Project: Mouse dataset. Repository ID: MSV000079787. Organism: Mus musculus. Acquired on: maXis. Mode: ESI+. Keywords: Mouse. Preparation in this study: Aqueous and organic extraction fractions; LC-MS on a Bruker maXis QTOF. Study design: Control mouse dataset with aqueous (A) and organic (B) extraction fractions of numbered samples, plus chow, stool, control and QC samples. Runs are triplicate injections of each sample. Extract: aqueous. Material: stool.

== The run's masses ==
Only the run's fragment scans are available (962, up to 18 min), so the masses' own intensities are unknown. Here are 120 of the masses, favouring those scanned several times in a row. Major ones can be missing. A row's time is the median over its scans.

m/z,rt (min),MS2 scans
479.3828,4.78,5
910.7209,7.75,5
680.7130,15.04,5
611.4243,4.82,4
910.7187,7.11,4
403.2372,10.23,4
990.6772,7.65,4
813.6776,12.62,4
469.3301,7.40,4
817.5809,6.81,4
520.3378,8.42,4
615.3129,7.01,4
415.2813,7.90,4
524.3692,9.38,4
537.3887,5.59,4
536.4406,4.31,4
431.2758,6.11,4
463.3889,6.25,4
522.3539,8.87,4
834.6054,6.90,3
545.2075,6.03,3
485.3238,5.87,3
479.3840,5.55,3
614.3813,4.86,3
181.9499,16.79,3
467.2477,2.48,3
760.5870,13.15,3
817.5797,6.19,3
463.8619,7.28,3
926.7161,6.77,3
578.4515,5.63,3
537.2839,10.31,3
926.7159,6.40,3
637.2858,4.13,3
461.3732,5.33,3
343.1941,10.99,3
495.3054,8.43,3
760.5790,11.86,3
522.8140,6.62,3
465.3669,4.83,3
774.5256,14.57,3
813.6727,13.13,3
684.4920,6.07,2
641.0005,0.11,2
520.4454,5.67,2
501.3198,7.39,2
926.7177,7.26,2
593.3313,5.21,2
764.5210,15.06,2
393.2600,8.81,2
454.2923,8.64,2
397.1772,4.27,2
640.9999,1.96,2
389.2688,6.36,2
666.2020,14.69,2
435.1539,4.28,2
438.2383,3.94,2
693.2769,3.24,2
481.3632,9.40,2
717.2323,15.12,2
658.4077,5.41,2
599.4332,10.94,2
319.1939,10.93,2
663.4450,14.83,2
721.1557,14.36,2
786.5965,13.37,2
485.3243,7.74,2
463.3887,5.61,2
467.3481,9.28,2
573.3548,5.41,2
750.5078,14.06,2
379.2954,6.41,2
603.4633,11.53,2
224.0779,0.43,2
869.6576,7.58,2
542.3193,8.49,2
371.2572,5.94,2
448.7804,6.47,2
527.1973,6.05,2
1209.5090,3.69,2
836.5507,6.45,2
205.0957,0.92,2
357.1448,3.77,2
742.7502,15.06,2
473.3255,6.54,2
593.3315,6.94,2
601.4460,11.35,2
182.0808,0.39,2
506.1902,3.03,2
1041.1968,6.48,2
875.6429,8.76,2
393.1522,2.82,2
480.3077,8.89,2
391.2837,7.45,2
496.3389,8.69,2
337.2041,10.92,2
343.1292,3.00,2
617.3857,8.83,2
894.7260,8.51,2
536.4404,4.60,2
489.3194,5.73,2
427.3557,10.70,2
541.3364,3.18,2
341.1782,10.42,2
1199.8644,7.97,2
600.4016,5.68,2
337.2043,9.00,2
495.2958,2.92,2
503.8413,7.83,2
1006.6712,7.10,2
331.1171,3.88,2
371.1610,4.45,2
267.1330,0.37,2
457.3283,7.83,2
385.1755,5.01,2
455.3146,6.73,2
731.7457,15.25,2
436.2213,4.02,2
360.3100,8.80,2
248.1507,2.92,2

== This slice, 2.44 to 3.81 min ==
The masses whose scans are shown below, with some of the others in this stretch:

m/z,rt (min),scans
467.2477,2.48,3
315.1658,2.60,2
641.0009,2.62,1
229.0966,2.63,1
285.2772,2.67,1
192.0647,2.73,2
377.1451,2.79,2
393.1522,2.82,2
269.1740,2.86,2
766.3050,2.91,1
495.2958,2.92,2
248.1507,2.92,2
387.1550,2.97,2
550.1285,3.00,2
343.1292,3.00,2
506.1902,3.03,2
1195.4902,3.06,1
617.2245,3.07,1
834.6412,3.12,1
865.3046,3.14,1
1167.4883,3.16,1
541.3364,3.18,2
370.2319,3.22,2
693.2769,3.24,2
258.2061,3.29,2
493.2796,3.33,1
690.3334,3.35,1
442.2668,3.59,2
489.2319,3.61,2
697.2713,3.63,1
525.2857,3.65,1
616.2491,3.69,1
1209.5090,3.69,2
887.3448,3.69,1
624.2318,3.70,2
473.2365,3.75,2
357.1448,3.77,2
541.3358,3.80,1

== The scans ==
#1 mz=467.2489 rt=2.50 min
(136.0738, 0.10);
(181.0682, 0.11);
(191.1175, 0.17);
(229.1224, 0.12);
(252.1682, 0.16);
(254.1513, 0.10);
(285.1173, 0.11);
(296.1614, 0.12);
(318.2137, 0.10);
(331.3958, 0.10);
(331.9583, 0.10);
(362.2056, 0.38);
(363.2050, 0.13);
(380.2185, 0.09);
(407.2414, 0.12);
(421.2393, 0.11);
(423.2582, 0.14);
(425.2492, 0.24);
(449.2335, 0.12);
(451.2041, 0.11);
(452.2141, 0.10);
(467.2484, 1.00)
Ion formula probably C22H35N4O7+. Estimated probability 0.53.
Fragment ions: 467.2484 = precursor; 425.2492 = C21H35N3O6+•; 423.2582 = C21H35N4O5+ (CO2 lost); 421.2393 = C21H33N4O5+ (CH2O2 lost); 407.2414 = C21H33N3O5+•; 363.2050 = C20H29NO5+•; 362.2056 = C19H28N3O4+; 285.1173 = C11H17N4O5+; 252.1682 = C13H22N3O2+; 229.1224 = C15H17O2+; 191.1175 = C11H15N2O+

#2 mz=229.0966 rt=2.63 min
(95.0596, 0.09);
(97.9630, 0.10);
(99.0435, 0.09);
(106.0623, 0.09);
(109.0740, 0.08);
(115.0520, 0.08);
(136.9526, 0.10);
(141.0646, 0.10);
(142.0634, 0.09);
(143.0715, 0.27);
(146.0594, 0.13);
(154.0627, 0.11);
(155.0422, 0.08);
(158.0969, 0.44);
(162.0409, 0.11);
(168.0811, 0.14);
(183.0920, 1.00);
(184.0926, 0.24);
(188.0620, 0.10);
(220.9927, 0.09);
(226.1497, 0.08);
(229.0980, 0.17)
Likely formula C13H12N2O2 ([M+H]+, ion C13H13N2O2+). Estimated probability 0.85.
Fragment ions: 229.0980 = precursor; 183.0920 = C12H11N2+ (CH2O2 lost); 168.0811 = C12H10N+ (CH3NO2 lost); 162.0409 = C8H6N2O2+•; 158.0969 = C11H12N+ (C2HNO2 lost); 146.0594 = C9H8NO+ (C4H5NO lost); 143.0715 = C10H9N+•; 142.0634 = C10H8N+ (C3H5NO2 lost); 141.0646 = C6H9N2O2+ (C7H4 lost); 99.0435 = C5H7O2+; 95.0596 = C5H7N2+

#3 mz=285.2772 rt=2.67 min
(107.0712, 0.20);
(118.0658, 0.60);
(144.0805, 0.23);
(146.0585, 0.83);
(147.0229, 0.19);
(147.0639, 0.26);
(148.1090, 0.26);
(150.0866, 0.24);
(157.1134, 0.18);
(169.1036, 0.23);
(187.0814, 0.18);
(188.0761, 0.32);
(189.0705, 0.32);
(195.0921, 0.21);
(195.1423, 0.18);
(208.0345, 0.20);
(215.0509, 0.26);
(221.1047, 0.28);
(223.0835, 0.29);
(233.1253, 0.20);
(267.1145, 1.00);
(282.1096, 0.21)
No confident formula. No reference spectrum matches.

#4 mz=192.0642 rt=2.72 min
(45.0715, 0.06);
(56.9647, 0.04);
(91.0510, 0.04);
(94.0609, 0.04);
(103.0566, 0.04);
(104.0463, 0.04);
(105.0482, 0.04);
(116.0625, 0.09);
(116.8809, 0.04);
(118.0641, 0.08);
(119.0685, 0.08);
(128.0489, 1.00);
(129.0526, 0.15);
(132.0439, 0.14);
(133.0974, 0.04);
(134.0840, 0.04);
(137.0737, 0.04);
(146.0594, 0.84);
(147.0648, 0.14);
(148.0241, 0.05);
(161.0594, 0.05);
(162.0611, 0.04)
[M+H]+ of C10H9NO3, probably (2-oxo-2,3-dihydro-1H-indol-3-yl)acetic acid, O=C(O)CC1C(O)=Nc2ccccc21. Estimated probability 0.84. Likely class: Indoles and derivatives.
Chance of each structure for C10H9NO3 [M+H]+: (2-oxo-2,3-dihydro-1H-indol-3-yl)acetic acid, O=C(O)CC1C(O)=Nc2ccccc21 (0.84); something else (0.16)
Fragment ions: 146.0594 = C9H8NO+ (CH2O2 lost); 132.0439 = C8H6NO+ (piece *C1C(O)=Nc2ccccc21); 128.0489 = C9H6N+ (CH2O2 + H2O lost); 118.0641 = C8H8N+ (C2H2O3 lost)

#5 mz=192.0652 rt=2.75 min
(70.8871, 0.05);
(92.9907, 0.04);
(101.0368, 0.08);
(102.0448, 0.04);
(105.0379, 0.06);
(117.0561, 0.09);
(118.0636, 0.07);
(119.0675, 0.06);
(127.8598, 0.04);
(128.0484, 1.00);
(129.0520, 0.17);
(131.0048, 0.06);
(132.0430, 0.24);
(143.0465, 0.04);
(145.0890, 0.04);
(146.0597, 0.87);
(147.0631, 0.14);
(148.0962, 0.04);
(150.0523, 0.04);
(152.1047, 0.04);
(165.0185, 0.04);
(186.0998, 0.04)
Likely formula C10H9NO3 ([M+H]+, ion C10H10NO3+). A better scan would help confirm this. Estimated probability 0.84.
Chance of each structure for C10H9NO3 [M+H]+: (2-oxo-2,3-dihydro-1H-indol-3-yl)acetic acid, O=C(O)CC1C(O)=Nc2ccccc21 (0.24); 5-hydroxyindole-3-acetic acid, O=C(O)Cc1c[nH]c2ccc(O)cc12 (0.04); something else (0.72)
Fragment ions: 146.0597 = C9H8NO+ (CH2O2 lost); 132.0430 = C8H6NO+ (C2H4O2 lost); 128.0484 = C9H6N+ (CH2O2 + H2O lost); 118.0636 = C8H8N+ (C2H2O3 lost)

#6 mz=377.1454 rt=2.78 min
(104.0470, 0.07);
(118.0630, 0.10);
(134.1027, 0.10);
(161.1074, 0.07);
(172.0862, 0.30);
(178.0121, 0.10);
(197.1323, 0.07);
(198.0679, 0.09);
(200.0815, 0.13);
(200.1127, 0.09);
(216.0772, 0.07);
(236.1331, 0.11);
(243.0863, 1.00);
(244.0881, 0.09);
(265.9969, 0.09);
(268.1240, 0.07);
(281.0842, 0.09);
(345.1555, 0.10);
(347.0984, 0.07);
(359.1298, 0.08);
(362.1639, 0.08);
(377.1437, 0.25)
[M+H]+ of C17H20N4O6; best candidate, uncertain: Riboflavin, Cc1cc2nc3c(=O)[nH]c(=O)nc-3n(CC(O)C(O)C(O)CO)c2cc1C. Estimated probability 0.68. Likely class: Pteridines and derivatives.
Chance of each structure for C17H20N4O6 [M+H]+: Riboflavin, Cc1cc2nc3c(=O)[nH]c(=O)nc-3n(CC(O)C(O)C(O)CO)c2cc1C (0.68); Cc1cc2nc(-c3nnco3)c(=O)n(CC(O)C(O)C(O)CO)c2cc1C (0.08); Cc1cc2nc3[nH]c(=O)n(CC(O)C(O)C(O)CO)c(=O)c3nc2cc1C (0.05); something else (0.19)
Fragment ions: 377.1437 = precursor; 347.0984 = C15H15N4O6+ (C2H6 lost); 200.0815 = C11H10N3O+; 197.1323 = C15H17+; 172.0862 = C10H10N3+; 161.1074 = C10H13N2+

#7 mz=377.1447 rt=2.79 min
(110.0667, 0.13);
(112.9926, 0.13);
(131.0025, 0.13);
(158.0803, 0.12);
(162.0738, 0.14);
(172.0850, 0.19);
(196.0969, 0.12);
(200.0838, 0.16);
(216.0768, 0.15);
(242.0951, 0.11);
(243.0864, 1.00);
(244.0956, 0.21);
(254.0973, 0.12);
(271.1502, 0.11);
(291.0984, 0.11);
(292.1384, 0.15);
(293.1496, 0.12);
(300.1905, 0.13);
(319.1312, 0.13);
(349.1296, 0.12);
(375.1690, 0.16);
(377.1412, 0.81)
[M+H]+ of C17H20N4O6; best candidate, uncertain: Riboflavin, Cc1cc2nc3c(=O)[nH]c(=O)nc-3n(CC(O)C(O)C(O)CO)c2cc1C. Estimated probability 0.56. Likely class: Pteridines and derivatives.
Chance of each structure for C17H20N4O6 [M+H]+: Riboflavin, Cc1cc2nc3c(=O)[nH]c(=O)nc-3n(CC(O)C(O)C(O)CO)c2cc1C (0.56); Cc1ccc2c(nc3c(=O)[nH]c(=O)nc-3n2CC(O)C(O)C(O)CO)c1C (0.12); Cc1cc2nc3[nH]c(=O)n(CC(O)C(O)C(O)CO)c(=O)c3nc2cc1C (0.03); something else (0.29)
Fragment ions: 377.1412 = precursor; 293.1496 = C15H21N2O4+ (C2N2O2 lost); 292.1384 = C15H20N2O4+•; 244.0956 = C14H14NO3+; 216.0768 = C11H10N3O2+; 200.0838 = C13H12O2+•; 196.0969 = C10H14NO3+; 172.0850 = C10H10N3+; 158.0803 = C7H12NO3+

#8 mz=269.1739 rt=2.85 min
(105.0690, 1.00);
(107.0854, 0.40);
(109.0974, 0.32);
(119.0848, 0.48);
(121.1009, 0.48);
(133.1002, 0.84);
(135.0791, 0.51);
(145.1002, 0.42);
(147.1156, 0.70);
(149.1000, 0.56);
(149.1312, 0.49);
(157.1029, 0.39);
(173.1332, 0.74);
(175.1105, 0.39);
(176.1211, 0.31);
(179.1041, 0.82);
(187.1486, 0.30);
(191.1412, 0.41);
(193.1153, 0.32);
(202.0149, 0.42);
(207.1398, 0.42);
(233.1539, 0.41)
Ion formula C15H25O4+; adduct and structure open. Estimated probability 1.00.
Chance of each structure for C15H24O4 [M+H]+: Deoxydihydro-artemisinin, CC1CCC2C(C)C(O)OC3OC4(C)CCC1C32O4 (0.06); CC1CCC2C(C)COC3OC4(C)CCC1C32OO4 (0.04); something else (0.90)
Fragment ions: 233.1539 = C15H21O2+ (2 H2O lost); 191.1412 = C13H19O+ (C2H6O3 lost); 187.1486 = C14H19+; 175.1105 = C12H15O+; 149.1312 = C11H17+; 147.1156 = C11H15+; 145.1002 = C11H13+; 135.0791 = C9H11O+; 133.1002 = C10H13+; 121.1009 = C9H13+; 119.0848 = C9H11+; 107.0854 = C8H11+; 105.0690 = C8H9+

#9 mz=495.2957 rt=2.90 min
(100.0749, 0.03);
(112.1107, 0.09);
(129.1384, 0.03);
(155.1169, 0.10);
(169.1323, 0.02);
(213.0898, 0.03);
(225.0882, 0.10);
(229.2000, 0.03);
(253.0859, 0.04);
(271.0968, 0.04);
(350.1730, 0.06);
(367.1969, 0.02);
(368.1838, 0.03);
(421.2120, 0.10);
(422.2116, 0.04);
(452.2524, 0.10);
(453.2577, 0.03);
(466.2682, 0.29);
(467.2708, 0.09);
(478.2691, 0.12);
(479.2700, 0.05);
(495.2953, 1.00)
Likely formula C28H38N4O4 ([M+H]+, ion C28H39N4O4+). Estimated probability 0.76. Likely class: Macrolactams.
Chance of each structure for C28H38N4O4 [M+H]+: O=C1CC2NCCCNCCCCN(CCCN1)C(=O)CCc1ccc(O)c(c1)Oc1ccc2cc1 (in silico) (0.17); something else (0.83)
Fragment ions: 495.2953 = precursor; 478.2691 = C28H36N3O4+ (NH3 lost); 466.2682 = C27H36N3O4+ (CH3N lost); 452.2524 = C26H34N3O4+ (C2H5N lost); 421.2120 = C25H29N2O4+ (C3H10N2 lost); 368.1838 = C22H26NO4+; 350.1730 = C22H24NO3+; 253.0859 = C16H13O3+; 229.2000 = C11H25N4O+; 225.0882 = C13H11N3O+•; 213.0898 = C14H13O2+; 169.1323 = C9H17N2O+; 155.1169 = C8H15N2O+; 129.1384 = C7H17N2+; 112.1107 = C7H14N+; 100.0749 = C5H10NO+

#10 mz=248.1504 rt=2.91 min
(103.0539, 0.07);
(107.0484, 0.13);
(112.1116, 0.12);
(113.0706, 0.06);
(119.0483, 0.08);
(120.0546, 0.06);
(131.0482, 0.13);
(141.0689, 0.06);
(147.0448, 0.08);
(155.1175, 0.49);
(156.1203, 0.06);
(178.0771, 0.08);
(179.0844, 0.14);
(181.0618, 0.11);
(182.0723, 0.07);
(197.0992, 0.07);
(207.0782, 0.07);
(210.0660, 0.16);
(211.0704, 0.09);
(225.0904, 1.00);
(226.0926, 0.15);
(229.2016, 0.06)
Small ions: 113.0706 C5H9N2O+, 112.1116 C7H14N+. No confident formula. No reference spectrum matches.

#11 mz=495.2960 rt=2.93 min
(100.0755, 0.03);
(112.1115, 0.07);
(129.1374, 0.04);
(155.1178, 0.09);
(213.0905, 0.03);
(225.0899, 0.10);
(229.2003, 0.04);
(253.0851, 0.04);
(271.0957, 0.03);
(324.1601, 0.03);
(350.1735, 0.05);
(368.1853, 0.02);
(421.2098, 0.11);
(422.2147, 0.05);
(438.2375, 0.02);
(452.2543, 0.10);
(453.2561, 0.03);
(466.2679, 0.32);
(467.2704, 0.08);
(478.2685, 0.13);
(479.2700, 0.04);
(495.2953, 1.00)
Likely formula C28H38N4O4 ([M+H]+, ion C28H39N4O4+). Estimated probability 0.77. Likely class: Macrolactams.
Chance of each structure for C28H38N4O4 [M+H]+: O=C1CC2NCCCNCCCCN(CCCN1)C(=O)CCc1ccc(O)c(c1)Oc1ccc2cc1 (in silico) (0.17); something else (0.83)
Fragment ions: 495.2953 = precursor; 478.2685 = C28H36N3O4+ (NH3 lost); 466.2679 = C27H36N3O4+ (CH3N lost); 452.2543 = C26H34N3O4+ (C2H5N lost); 438.2375 = C25H32N3O4+ (C3H7N lost); 421.2098 = C25H29N2O4+ (C3H10N2 lost); 368.1853 = C22H26NO4+; 350.1735 = C22H24NO3+; 324.1601 = C20H22NO3+; 253.0851 = C16H13O3+; 229.2003 = C11H25N4O+; 225.0899 = C15H13O2+; 213.0905 = C14H13O2+; 155.1178 = C8H15N2O+; 129.1374 = C7H17N2+; 112.1115 = C7H14N+; 100.0755 = C5H10NO+

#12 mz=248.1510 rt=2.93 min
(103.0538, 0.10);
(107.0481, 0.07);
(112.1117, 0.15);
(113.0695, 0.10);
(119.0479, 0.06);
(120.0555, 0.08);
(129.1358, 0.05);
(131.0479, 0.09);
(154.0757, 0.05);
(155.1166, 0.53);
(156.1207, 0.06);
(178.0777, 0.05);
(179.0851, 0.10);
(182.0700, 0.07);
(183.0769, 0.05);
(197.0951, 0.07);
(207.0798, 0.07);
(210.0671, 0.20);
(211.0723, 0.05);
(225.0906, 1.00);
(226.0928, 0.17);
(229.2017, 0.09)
Small ions: 112.1117 C7H14N+. No confident formula. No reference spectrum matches.

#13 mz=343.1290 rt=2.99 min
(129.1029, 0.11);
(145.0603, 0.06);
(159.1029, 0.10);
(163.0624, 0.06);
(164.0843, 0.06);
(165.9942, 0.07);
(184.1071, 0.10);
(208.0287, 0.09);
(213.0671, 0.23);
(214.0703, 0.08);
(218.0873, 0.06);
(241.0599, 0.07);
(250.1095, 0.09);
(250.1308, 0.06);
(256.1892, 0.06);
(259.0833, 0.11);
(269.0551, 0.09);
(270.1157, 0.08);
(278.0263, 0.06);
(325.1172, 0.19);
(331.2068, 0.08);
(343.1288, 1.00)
Precursor loses H2O to 325.1172. Small ions: 129.1029 C6H13N2O+. No confident formula. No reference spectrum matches.

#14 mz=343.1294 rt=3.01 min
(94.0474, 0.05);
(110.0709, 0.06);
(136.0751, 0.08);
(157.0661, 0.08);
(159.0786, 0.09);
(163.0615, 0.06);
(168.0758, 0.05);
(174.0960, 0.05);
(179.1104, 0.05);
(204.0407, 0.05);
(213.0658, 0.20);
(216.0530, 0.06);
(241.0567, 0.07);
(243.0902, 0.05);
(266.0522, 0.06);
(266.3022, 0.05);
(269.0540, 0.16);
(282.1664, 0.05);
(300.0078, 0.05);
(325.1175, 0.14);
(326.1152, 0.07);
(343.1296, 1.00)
Precursor loses H2O to 325.1175. No confident formula. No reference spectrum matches.

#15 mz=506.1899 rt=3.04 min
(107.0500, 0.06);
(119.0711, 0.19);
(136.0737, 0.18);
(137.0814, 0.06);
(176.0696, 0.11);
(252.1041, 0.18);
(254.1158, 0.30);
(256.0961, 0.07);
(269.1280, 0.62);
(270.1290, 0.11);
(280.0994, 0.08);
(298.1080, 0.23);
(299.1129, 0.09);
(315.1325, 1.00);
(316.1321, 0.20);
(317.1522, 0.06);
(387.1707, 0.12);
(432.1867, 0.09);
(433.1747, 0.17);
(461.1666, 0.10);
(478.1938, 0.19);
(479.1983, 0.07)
Likely formula C27H27N3O7 ([M+H]+, ion C27H28N3O7+). Estimated probability 0.97. Likely class: Carboxylic acids and derivatives.
Chance of each structure for C27H27N3O7 [M+H]+: NC1Cc2ccc(O)c(c2)Oc2ccc(cc2)CC(C(=O)O)NC(=O)C(Cc2ccc(O)cc2)NC1=O (in silico) (0.14); NC1Cc2ccc(cc2)Oc2cc(ccc2O)CC(C(=O)O)N=C(O)C(Cc2ccc(O)cc2)N=C1O (in silico) (0.03); something else (0.83)
Fragment ions: 478.1938 = C26H28N3O6+ (CO lost); 461.1666 = C26H25N2O6+ (CH3NO lost); 433.1747 = C25H25N2O5+ (C2H3NO2 lost); 387.1707 = C24H23N2O3+; 317.1522 = C22H21O2+; 316.1321 = C21H18NO2+; 315.1325 = C17H19N2O4+; 298.1080 = C17H16NO4+; 269.1280 = C16H17N2O2+; 256.0961 = C15H14NO3+; 254.1158 = C16H16NO2+; 176.0696 = C10H10NO2+; 137.0814 = C5H13O4+

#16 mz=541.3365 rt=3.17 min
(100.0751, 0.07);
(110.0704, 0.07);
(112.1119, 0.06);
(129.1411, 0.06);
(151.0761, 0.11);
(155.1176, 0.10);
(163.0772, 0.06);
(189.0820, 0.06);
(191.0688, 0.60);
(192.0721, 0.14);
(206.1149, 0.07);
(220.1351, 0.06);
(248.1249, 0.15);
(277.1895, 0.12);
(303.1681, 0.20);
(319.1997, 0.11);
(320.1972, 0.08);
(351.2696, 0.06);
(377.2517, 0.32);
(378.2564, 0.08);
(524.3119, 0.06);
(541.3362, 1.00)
Likely formula C30H44N4O5 ([M+H]+, ion C30H45N4O5+). Estimated probability 0.71.
Fragment ions: 541.3362 = precursor; 524.3119 = C30H42N3O5+ (NH3 lost); 377.2517 = C20H33N4O3+; 319.1997 = C18H27N2O3+; 303.1681 = C17H23N2O3+; 277.1895 = C16H25N2O2+; 191.0688 = C11H11O3+; 155.1176 = C8H15N2O+; 112.1119 = C7H14N+; 110.0704 = C5H8N3+; 100.0751 = C5H10NO+

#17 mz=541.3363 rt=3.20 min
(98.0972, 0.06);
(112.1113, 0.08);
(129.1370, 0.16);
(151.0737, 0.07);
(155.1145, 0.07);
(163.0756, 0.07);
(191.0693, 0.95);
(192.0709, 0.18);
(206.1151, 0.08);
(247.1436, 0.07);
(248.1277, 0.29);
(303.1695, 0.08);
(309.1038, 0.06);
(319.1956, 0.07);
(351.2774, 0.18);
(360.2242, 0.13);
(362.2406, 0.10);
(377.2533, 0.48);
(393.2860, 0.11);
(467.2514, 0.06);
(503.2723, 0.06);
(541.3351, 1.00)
Likely formula C30H44N4O5 ([M+H]+, ion C30H45N4O5+). Estimated probability 0.84.
Fragment ions: 541.3351 = precursor; 467.2514 = C27H35N2O5+ (C3H10N2 lost); 377.2533 = C20H33N4O3+; 362.2406 = C20H32N3O3+; 360.2242 = C20H30N3O3+; 351.2774 = C24H35N2+; 319.1956 = C13H27N4O5+; 303.1695 = C17H23N2O3+; 248.1277 = C14H18NO3+; 247.1436 = C14H19N2O2+; 191.0693 = C11H11O3+; 163.0756 = C10H11O2+; 151.0737 = C9H11O2+; 129.1370 = C7H17N2+; 112.1113 = C7H14N+; 98.0972 = C6H12N+

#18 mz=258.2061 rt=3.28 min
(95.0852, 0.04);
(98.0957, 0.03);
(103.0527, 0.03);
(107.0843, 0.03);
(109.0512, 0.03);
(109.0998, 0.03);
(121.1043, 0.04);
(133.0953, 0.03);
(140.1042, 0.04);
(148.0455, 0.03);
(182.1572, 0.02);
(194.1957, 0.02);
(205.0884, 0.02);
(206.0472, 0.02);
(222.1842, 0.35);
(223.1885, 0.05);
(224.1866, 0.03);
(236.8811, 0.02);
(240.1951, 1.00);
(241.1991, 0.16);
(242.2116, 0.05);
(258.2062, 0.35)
Likely formula C14H27NO3 ([M+H]+, ion C14H28NO3+). Estimated probability 0.89.
Chance of each structure for C14H27NO3 [M+H]+: CC1NC(CCCCCCCC(=O)O)CCC1O (0.12); something else (0.88)
Fragment ions: 258.2062 = precursor; 240.1951 = C14H26NO2+ (H2O lost); 222.1842 = C14H24NO+ (2 H2O lost); 95.0852 = C7H11+

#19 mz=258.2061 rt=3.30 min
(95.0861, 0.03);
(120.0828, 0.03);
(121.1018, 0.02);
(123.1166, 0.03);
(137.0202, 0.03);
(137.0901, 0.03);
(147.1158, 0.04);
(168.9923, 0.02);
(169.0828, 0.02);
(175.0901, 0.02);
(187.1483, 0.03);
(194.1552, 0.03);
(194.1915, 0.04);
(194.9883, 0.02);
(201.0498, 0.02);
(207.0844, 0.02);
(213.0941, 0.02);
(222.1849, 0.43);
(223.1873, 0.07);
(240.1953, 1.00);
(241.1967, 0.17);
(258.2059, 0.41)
Likely formula C14H27NO3 ([M+H]+, ion C14H28NO3+). Estimated probability 0.89.
Chance of each structure for C14H27NO3 [M+H]+: CC1NC(CCCCCCCC(=O)O)CCC1O (0.12); something else (0.88)
Fragment ions: 258.2059 = precursor; 240.1953 = C14H26NO2+ (H2O lost); 222.1849 = C14H24NO+ (2 H2O lost); 147.1158 = C11H15+

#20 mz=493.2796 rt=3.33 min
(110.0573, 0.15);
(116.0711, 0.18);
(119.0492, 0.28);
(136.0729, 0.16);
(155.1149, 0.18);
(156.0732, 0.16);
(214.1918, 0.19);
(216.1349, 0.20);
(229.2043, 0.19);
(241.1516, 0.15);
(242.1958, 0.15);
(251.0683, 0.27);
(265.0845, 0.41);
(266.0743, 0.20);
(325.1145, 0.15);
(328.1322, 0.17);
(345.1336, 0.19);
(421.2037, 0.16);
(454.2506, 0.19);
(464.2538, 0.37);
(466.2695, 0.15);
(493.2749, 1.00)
Tentatively O=C1C2c3cc(ccc3OC2c2ccc(O)cc2)C2CC(O)=NCCCN1CCCCNCCCN2 or a related isomer (C28H36N4O4, [M+H]+). A better scan would help confirm this. Estimated probability 0.51.
Chance of each structure for C28H36N4O4 [M+H]+: O=C1C2c3cc(ccc3OC2c2ccc(O)cc2)C2CC(O)=NCCCN1CCCCNCCCN2 (0.31); O=C1CC2NCCCNCCCCN(CCCN1)C(=O)C=Cc1ccc(O)c(c1)Oc1ccc2cc1 (0.11); O=C1CC2NCCCNCCCCN(CCCN1)C(=O)C1c3c(cccc32)OC1c1ccc(O)cc1 (0.10); O=C1CC2NCCCCNCCCN(CCCN1)C(=O)C1c3cc2ccc3OC1c1ccc(O)cc1 (0.05); something else (0.43)
Fragment ions: 493.2749 = precursor; 466.2695 = C27H36N3O4+ (HCN lost); 464.2538 = C27H34N3O4+ (CH3N lost); 345.1336 = C22H19NO3+•; 325.1145 = C18H17N2O4+; 265.0845 = C17H13O3+; 251.0683 = C16H11O3+; 119.0492 = C8H7O+; 116.0711 = C5H10NO2+; 110.0573 = C4H6N4+•

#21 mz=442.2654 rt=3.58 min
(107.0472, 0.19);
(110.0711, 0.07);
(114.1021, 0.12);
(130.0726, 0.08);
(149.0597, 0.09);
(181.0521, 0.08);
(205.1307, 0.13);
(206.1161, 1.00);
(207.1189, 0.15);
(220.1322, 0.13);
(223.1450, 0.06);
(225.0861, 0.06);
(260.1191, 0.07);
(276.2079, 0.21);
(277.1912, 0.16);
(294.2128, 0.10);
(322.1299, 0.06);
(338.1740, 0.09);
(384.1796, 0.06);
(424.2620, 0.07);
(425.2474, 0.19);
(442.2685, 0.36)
Ion formula probably C25H36N3O4+. A better scan would help confirm this. Estimated probability 0.68.
Fragment ions: 442.2685 = precursor; 338.1740 = C21H24NO3+; 277.1912 = C16H25N2O2+; 225.0861 = C10H13N2O4+; 220.1322 = C13H18NO2+; 206.1161 = C12H16NO2+; 149.0597 = C9H9O2+; 114.1021 = C5H12N3+; 110.0711 = C5H8N3+; 107.0472 = C5H5N3+•

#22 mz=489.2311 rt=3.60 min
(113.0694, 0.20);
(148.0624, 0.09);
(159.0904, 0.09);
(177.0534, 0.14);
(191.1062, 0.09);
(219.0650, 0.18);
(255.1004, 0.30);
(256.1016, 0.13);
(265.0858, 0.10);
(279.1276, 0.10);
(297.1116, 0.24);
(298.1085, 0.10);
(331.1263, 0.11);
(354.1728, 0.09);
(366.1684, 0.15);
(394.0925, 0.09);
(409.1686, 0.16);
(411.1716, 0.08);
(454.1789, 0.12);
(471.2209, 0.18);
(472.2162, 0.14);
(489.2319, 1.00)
Precursor loses H2O to 471.2209. No confident formula. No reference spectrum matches.

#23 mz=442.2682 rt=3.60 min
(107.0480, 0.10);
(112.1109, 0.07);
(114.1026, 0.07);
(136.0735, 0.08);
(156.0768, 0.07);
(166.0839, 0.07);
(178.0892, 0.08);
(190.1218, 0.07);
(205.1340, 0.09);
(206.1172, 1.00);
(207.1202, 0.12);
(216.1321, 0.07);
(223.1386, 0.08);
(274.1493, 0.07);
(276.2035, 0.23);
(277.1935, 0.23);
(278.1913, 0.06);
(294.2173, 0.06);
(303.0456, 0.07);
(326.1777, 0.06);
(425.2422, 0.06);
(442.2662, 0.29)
Ion formula probably C25H36N3O4+. Estimated probability 0.56.
Fragment ions: 442.2662 = precursor; 425.2422 = C25H33N2O4+ (NH3 lost); 294.2173 = C16H28N3O2+; 278.1913 = C20H24N+; 277.1935 = C21H25+; 216.1321 = C9H18N3O3+; 206.1172 = C12H16NO2+; 205.1340 = C12H17N2O+; 190.1218 = C12H16NO+; 156.0768 = C6H10N3O2+; 114.1026 = C5H12N3+; 112.1109 = C7H14N+; 107.0480 = C7H7O+

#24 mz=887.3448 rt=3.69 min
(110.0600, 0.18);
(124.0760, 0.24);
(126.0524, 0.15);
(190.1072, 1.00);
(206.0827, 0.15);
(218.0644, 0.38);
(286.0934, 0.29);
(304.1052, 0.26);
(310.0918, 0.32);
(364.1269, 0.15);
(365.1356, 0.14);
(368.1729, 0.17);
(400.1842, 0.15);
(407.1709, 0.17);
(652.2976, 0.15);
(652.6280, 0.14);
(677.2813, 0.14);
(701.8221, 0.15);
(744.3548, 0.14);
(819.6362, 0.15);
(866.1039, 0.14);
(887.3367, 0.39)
Small ions: 124.0760 C7H10NO+. No confident formula. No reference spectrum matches.

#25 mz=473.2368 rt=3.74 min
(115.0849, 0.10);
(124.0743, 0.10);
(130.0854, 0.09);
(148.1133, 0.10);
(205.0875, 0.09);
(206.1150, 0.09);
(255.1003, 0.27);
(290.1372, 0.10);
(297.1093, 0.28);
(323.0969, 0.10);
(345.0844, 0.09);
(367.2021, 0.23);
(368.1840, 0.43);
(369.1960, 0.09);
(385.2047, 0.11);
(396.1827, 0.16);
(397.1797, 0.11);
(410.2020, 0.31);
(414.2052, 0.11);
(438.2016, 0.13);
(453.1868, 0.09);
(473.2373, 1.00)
Precursor loses H2O + NH3 to 438.2016. Small ions: 115.0849 C5H11N2O+. No confident formula. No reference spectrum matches.

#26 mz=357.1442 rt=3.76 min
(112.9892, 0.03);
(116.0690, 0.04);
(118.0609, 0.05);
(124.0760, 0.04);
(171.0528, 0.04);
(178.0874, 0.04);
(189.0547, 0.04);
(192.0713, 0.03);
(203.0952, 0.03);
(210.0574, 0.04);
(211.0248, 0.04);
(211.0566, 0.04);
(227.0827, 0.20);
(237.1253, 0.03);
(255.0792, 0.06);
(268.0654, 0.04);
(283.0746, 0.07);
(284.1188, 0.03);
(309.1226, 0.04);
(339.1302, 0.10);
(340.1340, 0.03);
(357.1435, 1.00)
Small ions: 124.0760 C7H10NO+, 116.0690 C5H10NO2+. No confident formula. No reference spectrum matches.

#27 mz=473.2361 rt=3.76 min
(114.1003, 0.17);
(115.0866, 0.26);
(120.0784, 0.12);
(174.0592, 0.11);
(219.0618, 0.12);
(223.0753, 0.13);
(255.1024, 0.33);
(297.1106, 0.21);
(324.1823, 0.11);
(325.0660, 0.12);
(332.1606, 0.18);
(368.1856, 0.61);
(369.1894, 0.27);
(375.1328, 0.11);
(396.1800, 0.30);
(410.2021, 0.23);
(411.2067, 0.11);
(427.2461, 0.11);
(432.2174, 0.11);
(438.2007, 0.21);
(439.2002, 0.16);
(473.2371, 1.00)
Precursor loses H2O + NH3 to 438.2007. Small ions: 115.0866 C5H11N2O+. No confident formula. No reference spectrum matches.

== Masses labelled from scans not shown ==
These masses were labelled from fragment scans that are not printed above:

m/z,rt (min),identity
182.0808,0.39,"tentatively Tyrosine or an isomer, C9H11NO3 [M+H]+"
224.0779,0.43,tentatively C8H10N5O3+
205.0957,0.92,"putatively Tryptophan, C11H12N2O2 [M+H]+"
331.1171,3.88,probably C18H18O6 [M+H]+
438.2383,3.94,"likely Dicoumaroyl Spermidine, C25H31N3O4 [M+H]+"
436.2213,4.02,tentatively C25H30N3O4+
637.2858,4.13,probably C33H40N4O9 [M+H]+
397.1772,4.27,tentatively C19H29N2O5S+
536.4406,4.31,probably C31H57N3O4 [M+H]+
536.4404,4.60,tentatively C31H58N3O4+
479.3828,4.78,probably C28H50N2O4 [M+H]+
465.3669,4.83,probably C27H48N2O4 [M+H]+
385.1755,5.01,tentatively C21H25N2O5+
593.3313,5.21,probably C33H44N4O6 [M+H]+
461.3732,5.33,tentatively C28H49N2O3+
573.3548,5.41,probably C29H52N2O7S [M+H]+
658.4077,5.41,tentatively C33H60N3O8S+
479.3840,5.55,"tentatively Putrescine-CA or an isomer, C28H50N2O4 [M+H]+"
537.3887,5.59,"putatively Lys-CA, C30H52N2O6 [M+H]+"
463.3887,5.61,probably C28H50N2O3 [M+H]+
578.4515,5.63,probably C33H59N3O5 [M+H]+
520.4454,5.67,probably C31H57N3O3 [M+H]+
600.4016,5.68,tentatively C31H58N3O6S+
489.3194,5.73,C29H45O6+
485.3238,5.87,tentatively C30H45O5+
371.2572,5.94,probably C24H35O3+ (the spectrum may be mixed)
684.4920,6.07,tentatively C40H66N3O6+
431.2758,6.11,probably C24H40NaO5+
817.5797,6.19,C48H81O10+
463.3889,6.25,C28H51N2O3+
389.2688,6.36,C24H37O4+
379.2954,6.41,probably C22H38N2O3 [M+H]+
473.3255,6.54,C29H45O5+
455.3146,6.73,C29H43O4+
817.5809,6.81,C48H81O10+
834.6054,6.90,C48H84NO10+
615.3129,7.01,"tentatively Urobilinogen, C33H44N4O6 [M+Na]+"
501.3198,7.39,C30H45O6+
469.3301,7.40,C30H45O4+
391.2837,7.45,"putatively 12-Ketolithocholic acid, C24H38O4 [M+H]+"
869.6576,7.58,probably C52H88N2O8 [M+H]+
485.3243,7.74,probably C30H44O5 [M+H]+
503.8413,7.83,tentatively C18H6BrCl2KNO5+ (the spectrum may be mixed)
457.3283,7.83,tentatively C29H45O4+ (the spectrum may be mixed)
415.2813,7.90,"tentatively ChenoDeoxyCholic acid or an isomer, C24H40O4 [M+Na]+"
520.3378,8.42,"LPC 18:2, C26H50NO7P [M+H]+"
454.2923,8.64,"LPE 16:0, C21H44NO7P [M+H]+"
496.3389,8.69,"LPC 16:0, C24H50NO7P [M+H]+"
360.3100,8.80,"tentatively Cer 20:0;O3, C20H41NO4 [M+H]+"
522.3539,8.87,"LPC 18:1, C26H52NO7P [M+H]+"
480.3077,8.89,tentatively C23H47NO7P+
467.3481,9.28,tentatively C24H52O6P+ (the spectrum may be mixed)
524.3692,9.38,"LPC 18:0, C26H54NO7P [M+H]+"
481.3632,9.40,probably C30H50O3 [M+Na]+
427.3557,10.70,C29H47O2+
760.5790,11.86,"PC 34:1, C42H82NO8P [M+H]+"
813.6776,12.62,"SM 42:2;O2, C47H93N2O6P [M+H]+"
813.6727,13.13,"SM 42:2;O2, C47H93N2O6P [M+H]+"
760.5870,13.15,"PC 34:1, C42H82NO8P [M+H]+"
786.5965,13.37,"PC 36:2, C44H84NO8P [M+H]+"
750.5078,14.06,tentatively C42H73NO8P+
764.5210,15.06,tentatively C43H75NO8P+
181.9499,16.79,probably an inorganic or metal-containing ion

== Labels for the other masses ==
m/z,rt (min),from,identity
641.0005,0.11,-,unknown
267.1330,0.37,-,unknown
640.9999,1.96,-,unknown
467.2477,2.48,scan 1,tentatively C22H35N4O7+
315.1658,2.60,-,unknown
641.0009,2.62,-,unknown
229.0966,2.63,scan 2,probably C13H12N2O2 [M+H]+
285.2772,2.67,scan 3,unknown
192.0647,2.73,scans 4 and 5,"likely (2-oxo-2,3-dihydro-1H-indol-3-yl)acetic acid, C10H9NO3 [M+H]+"
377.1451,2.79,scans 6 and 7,"tentatively Riboflavin, C17H20N4O6 [M+H]+"
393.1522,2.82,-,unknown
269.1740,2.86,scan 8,C15H25O4+
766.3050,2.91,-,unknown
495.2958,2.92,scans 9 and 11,probably C28H38N4O4 [M+H]+
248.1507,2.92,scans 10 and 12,unknown
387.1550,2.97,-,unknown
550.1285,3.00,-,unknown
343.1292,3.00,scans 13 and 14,unknown
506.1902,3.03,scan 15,probably C27H27N3O7 [M+H]+
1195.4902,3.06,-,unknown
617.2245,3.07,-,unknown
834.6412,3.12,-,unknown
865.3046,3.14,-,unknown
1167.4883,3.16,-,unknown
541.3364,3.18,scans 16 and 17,probably C30H44N4O5 [M+H]+
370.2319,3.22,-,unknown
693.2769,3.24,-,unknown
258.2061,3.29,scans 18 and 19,probably C14H27NO3 [M+H]+
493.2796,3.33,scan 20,"tentatively O=C1C2c3cc(ccc3OC2c2ccc(O)cc2)C2CC(O)=NCCCN1CCCCNCCCN2 or an isomer, C28H36N4O4 [M+H]+"
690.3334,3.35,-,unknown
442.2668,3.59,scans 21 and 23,tentatively C25H36N3O4+
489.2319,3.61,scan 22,unknown
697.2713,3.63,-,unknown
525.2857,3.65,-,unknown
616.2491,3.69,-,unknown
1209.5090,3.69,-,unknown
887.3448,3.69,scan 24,unknown
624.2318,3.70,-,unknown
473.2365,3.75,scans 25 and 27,unknown
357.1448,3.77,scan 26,unknown
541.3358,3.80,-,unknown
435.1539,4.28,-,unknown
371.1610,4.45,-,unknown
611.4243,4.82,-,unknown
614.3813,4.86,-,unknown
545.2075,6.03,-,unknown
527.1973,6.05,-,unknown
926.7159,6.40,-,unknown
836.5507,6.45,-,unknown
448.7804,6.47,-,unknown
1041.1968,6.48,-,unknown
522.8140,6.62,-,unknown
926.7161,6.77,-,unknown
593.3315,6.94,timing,probably [M+H]+ of the molecule that gives 615.3129 (tentatively Urobilinogen)
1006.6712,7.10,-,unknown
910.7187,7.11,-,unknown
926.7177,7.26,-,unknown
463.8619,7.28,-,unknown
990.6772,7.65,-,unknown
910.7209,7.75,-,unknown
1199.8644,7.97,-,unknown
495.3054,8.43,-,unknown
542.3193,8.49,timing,probably [M+Na]+ of the molecule that gives 520.3378 (LPC 18:2)
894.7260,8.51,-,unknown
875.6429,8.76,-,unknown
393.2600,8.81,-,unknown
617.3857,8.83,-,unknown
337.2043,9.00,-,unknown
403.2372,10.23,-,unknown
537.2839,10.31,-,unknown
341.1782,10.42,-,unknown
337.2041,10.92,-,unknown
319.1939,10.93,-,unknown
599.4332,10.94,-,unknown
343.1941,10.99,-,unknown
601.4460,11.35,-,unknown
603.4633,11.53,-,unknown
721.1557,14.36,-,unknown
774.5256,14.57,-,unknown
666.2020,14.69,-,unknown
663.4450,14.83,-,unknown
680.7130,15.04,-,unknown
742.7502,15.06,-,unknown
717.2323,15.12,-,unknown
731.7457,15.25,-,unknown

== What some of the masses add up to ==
- At 7.01 min, 2 masses probably come from one molecule, tentatively Urobilinogen (C33H44N4O6): 615.3129 [M+Na]+ and 593.3315 [M+H]+.
- At 8.42 min, 2 masses probably come from one molecule, LPC 18:2 (C26H50NO7P): 520.3378 [M+H]+ and 542.3193 [M+Na]+.